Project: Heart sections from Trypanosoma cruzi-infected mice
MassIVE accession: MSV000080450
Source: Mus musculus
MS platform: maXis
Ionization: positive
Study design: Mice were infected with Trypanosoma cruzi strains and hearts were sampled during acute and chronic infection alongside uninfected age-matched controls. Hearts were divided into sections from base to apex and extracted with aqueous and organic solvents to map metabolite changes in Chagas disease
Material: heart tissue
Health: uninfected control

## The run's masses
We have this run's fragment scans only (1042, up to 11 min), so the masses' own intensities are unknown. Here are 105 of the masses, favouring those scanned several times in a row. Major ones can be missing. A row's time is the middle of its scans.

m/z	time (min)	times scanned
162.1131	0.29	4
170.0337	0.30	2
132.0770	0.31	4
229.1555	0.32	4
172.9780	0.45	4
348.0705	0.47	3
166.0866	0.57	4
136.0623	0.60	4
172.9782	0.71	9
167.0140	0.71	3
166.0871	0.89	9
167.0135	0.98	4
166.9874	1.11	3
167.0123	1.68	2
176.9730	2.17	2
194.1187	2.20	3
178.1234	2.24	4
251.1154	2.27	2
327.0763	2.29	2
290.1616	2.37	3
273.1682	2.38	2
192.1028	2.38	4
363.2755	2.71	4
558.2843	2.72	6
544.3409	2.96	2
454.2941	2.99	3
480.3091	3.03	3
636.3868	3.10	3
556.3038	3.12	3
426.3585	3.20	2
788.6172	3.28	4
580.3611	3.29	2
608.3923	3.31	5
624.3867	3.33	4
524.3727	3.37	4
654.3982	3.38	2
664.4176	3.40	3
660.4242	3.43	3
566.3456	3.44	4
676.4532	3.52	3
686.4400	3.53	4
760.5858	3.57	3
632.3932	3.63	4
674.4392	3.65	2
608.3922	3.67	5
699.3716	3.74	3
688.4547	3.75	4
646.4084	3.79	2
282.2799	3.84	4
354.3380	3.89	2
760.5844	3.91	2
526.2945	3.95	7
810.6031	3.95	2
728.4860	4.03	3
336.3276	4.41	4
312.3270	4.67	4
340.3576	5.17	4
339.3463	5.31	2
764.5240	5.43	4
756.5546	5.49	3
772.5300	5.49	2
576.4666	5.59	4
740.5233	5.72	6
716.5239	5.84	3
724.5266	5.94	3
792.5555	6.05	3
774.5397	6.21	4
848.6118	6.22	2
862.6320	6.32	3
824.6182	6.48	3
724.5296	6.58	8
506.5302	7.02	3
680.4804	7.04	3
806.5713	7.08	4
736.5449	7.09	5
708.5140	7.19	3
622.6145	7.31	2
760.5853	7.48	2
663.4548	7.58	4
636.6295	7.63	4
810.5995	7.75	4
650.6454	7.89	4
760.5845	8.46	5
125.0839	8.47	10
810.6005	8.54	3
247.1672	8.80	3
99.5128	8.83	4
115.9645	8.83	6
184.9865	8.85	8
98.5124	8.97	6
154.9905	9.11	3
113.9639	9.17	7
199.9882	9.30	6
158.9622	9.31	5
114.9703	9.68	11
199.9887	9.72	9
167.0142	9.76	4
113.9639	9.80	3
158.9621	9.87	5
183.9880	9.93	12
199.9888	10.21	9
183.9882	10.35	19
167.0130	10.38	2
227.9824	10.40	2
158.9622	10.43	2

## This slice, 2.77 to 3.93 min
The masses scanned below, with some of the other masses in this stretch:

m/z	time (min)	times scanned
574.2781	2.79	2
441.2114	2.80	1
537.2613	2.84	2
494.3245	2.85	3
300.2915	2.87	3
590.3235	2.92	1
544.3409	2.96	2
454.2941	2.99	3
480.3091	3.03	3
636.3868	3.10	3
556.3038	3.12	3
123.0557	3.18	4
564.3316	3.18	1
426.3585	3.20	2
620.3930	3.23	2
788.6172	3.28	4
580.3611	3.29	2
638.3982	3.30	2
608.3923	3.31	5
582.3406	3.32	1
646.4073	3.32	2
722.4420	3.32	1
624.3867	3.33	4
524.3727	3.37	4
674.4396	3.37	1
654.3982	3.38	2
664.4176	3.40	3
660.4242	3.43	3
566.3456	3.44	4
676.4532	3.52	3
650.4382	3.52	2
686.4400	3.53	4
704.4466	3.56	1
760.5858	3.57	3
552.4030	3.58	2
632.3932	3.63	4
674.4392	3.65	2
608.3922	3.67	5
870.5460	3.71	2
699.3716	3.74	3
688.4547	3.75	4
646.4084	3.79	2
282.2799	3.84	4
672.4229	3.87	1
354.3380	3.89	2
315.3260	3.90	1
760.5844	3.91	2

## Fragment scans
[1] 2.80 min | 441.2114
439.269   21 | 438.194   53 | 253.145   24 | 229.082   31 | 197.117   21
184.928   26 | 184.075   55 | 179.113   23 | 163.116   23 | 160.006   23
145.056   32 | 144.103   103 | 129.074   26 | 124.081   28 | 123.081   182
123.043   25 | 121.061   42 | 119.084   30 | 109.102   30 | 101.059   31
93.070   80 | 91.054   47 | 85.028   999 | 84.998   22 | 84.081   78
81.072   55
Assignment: By mass alone: 144.103 C7H14NO2+, 123.081 C8H11O+, 93.070 C7H9+, 85.028 C4H5O2+, 84.081 C5H10N+.

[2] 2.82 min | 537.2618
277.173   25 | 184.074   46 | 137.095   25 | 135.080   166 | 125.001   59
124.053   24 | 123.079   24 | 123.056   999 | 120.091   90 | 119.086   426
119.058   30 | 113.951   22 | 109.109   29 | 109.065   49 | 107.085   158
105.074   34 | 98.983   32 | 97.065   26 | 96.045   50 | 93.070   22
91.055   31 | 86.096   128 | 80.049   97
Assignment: By mass alone: 119.086 C9H11+, 107.085 C8H11+, 96.045 C5H6NO+, 86.096 C5H12N+.

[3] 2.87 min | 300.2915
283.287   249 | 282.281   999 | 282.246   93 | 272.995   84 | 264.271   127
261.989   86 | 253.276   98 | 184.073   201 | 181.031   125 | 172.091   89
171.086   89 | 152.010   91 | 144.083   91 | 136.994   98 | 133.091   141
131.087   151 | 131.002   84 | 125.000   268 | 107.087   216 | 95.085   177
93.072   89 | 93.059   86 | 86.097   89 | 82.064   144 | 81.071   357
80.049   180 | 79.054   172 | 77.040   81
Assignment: Tentative composition C18H38NO2+.

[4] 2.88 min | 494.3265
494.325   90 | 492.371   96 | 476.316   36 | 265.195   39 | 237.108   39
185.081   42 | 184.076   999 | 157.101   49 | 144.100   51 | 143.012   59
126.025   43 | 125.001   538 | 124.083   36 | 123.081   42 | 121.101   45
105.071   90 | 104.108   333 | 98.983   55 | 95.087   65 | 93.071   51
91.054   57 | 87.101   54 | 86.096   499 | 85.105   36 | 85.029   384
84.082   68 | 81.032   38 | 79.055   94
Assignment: Tentatively the lipid LPC 16:1 (C24H48NO7P, [M+H]+).
Peak assignments: 494.325 precursor; 157.101 C12H13+; 123.081 C8H11O+; 121.101 C9H13+; 104.108 C5H14NO+; 98.983 H4O4P+; 91.054 C7H7+; 86.096 C5H12N+; 85.029 C4H5O2+; 79.055 C6H7+

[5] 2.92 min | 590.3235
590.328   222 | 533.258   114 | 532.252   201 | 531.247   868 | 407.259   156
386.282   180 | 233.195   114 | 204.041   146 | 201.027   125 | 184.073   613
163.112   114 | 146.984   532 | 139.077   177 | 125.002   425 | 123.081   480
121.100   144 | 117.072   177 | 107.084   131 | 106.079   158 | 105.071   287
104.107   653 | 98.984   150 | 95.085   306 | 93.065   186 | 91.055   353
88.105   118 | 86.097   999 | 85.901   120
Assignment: Tentatively the lipid LPC 22:6 (C30H50NO7P, [M+Na]+).
Peak assignments: 590.328 precursor; 531.247 C27H41NaO7P+ (loss of C3H9N); 407.259 C27H35O3+; 163.112 C11H15O+; 146.984 C4H4O4P+; 123.081 C8H11O+; 107.084 C8H11+; 105.071 C8H9+; 104.107 C5H14NO+; 95.085 C7H11+; 91.055 C7H7+; 86.097 C5H12N+

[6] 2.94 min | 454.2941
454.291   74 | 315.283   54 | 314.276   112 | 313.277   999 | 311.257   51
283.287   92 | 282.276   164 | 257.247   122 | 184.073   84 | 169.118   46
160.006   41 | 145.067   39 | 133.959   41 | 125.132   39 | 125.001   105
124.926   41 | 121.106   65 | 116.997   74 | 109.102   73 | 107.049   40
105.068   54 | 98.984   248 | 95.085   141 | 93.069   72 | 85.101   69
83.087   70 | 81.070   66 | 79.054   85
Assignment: Composition C21H45NO7P+; not identified further.

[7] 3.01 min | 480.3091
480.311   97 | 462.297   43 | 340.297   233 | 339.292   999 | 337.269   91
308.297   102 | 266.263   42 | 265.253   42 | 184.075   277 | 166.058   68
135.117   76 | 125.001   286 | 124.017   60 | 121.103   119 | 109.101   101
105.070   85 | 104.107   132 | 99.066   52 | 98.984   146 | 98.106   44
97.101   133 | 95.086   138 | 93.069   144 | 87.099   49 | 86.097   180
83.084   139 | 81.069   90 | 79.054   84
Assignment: Composition C23H47NO7P+; not identified further. Likely class: Glycerophospholipids.
Peak assignments: 480.311 precursor; 462.297 C23H45NO6P+ (loss of H2O); 308.297 C20H38NO+; 265.253 C18H33O+; 135.117 C10H15+; 124.017 C2H7NO3P+; 109.101 C8H13+; 105.070 C8H9+; 104.107 C5H14NO+; 98.984 H4O4P+; 97.101 C7H13+; 95.086 C7H11+; 93.069 C7H9+; 86.097 C5H12N+; 83.084 C6H11+; 81.069 C6H9+; 79.054 C6H7+

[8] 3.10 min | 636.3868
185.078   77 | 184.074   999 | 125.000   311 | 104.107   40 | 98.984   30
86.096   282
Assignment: Tentative composition C31H59NO10P+.
Peak assignments: 104.107 C5H14NO+; 86.096 C5H12N+

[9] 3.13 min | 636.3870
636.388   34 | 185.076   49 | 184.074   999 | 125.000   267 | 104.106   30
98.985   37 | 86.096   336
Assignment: Tentative composition C31H59NO10P+.
Peak assignments: 636.388 precursor; 86.096 C5H12N+

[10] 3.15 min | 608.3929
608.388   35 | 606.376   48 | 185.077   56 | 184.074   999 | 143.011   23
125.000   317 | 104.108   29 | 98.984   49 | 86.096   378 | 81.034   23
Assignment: Tentatively the lipid PC 22:1;O (C30H58NO9P, [M+H]+).
Peak assignments: 608.388 precursor; 98.984 H4O4P+; 86.096 C5H12N+

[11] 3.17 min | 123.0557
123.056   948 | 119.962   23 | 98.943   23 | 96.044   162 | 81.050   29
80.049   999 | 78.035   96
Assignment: Likely Nicotinamide, NC(=O)c1cccnc1 (C6H6N2O, [M+H]+). Likely class: Pyridines and derivatives.
Peak assignments: 123.056 precursor; 96.044 C5H6NO+ (loss of HCN); 80.049 C5H6N+ (loss of HNCO); 78.035 C5H4N+ (loss of CH3NO)
Candidates for C6H6N2O [M+H]+, with the chance of each: Nicotinamide, NC(=O)c1cccnc1 (0.90); not listed (0.10)

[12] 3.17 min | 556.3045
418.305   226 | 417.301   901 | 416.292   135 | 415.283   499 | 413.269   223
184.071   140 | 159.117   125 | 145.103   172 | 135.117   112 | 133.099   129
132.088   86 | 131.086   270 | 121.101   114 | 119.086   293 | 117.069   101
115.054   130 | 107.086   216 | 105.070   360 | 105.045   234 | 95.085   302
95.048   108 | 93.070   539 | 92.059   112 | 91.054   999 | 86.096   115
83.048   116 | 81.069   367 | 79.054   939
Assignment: Composition C28H47NO8P+; not identified further. A better scan would help confirm this.
Peak assignments: 417.301 C26H41O4+; 416.292 C22H43NO4P+; 415.283 C26H39O4+; 159.117 C12H15+; 135.117 C10H15+; 131.086 C10H11+; 121.101 C9H13+; 119.086 C9H11+; 117.069 C9H9+; 115.054 C9H7+; 107.086 C8H11+; 105.070 C8H9+; 95.085 C7H11+; 95.048 C6H7O+; 93.070 C7H9+; 91.054 C7H7+; 86.096 C5H12N+; 83.048 C5H7O+; 81.069 C6H9+; 79.054 C6H7+

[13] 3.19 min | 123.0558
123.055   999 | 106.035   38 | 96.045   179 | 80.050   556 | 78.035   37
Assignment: Likely Nicotinamide, NC(=O)c1cccnc1 (C6H6N2O, [M+H]+). Likely class: Pyridines and derivatives. A better scan would help confirm this.
Peak assignments: 123.055 precursor; 96.045 C5H6NO+ (loss of HCN); 80.050 C5H6N+ (loss of HNCO); 78.035 C5H4N+ (loss of CH3NO)
Candidates for C6H6N2O [M+H]+, with the chance of each: Nicotinamide, NC(=O)c1cccnc1 (0.79); not listed (0.21)

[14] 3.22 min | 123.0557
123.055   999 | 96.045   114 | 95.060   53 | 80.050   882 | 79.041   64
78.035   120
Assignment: Likely Nicotinamide, NC(=O)c1cccnc1 (C6H6N2O, [M+H]+). Likely class: Pyridines and derivatives.
Peak assignments: 123.055 precursor; 96.045 C5H6NO+ (loss of HCN); 95.060 C5H7N2+ (loss of CO); 80.050 C5H6N+ (loss of HNCO); 78.035 C5H4N+ (loss of CH3NO)
Candidates for C6H6N2O [M+H]+, with the chance of each: Nicotinamide, NC(=O)c1cccnc1 (0.89); not listed (0.11)

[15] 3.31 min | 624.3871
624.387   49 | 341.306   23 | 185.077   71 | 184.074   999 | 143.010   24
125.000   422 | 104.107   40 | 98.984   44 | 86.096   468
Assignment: Tentatively the lipid PC 22:1;O2 (C30H58NO10P, [M+H]+).
Peak assignments: 624.387 precursor; 104.107 C5H14NO+; 98.984 H4O4P+; 86.096 C5H12N+

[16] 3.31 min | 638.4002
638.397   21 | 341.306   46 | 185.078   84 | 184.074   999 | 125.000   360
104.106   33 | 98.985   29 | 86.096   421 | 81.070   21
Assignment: Tentatively the lipid PC 23:1;O2 (C31H60NO10P, [M+H]+).
Peak assignments: 638.397 precursor; 341.306 C21H41O3+; 86.096 C5H12N+

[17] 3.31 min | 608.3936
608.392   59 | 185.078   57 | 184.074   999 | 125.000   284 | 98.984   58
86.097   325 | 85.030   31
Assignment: Tentatively the lipid PC 22:1;O (C30H58NO9P, [M+H]+).
Peak assignments: 98.984 H4O4P+; 86.097 C5H12N+

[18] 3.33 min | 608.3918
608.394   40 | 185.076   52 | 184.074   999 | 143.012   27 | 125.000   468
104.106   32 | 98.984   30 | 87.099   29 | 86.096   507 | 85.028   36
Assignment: Tentatively the lipid PC 22:1;O (C30H58NO9P, [M+H]+).
Peak assignments: 608.394 precursor; 86.096 C5H12N+

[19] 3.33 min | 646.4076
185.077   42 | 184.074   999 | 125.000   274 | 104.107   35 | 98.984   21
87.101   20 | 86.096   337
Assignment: Tentative composition C33H61NO9P+.
Peak assignments: 86.096 C5H12N+

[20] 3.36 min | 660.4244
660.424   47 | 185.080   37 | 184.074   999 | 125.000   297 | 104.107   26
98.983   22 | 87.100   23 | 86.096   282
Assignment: Tentatively the lipid PC 26:2;O2 (C34H64NO10P, [M+H-H2O]+).
Peak assignments: 660.424 precursor; 86.096 C5H12N+

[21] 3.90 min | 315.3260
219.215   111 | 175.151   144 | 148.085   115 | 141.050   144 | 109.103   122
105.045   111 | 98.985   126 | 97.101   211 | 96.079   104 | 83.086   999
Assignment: Likely formula C20H42O2 ([M+H]+, ion C20H43O2+). A better scan would help confirm this.
Peak assignments: 97.101 C7H13+; 83.086 C6H11+

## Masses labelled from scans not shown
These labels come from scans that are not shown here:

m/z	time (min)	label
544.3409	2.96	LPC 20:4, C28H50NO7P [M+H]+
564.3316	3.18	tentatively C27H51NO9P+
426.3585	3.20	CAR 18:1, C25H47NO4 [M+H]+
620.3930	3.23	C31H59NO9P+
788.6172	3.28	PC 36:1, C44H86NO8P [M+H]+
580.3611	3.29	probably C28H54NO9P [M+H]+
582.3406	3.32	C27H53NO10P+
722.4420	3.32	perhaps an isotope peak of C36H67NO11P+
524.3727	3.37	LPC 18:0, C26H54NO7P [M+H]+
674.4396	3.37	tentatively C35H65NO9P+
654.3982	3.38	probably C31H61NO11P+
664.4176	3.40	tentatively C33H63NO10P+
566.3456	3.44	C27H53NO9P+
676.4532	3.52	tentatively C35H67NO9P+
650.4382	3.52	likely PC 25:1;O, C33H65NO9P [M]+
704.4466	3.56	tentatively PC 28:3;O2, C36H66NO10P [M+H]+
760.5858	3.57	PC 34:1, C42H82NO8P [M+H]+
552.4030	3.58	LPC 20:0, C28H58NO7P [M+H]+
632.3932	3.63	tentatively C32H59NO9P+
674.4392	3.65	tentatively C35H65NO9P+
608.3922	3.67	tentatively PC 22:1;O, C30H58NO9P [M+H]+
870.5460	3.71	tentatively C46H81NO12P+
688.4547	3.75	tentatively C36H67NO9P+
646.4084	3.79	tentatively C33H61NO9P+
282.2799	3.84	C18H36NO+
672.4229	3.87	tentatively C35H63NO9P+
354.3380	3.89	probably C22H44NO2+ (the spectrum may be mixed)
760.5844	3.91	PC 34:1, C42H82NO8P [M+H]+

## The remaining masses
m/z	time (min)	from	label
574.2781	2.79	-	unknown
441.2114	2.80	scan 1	unknown
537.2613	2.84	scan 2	unknown
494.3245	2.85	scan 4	tentatively LPC 16:1, C24H48NO7P [M+H]+
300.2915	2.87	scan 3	tentatively C18H38NO2+
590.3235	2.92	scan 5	tentatively LPC 22:6, C30H50NO7P [M+Na]+
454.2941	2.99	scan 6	probably C21H45NO7P+
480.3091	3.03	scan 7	C23H47NO7P+
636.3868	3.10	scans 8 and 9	tentatively C31H59NO10P+
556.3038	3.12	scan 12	probably C28H47NO8P+
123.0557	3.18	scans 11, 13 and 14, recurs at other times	likely Nicotinamide, C6H6N2O [M+H]+ (perhaps background, or a peak's tail)
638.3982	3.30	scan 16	tentatively PC 23:1;O2, C31H60NO10P [M+H]+
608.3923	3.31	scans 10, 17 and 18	tentatively PC 22:1;O, C30H58NO9P [M+H]+
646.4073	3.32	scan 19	tentatively C33H61NO9P+
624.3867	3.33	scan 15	tentatively PC 22:1;O2, C30H58NO10P [M+H]+
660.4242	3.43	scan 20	tentatively PC 26:2;O2, C34H64NO10P [M+H-H2O]+
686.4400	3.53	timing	probably [M+H-H2O]+ of the molecule that gives 704.4466 (tentatively PC 28:3;O2)
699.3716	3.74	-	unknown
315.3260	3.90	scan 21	probably C20H42O2 [M+H]+

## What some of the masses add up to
- At 3.56 min, 2 masses probably come from one molecule, tentatively PC 28:3;O2 (C36H66NO10P): 704.4466 [M+H]+ and 686.4400 [M+H-H2O]+.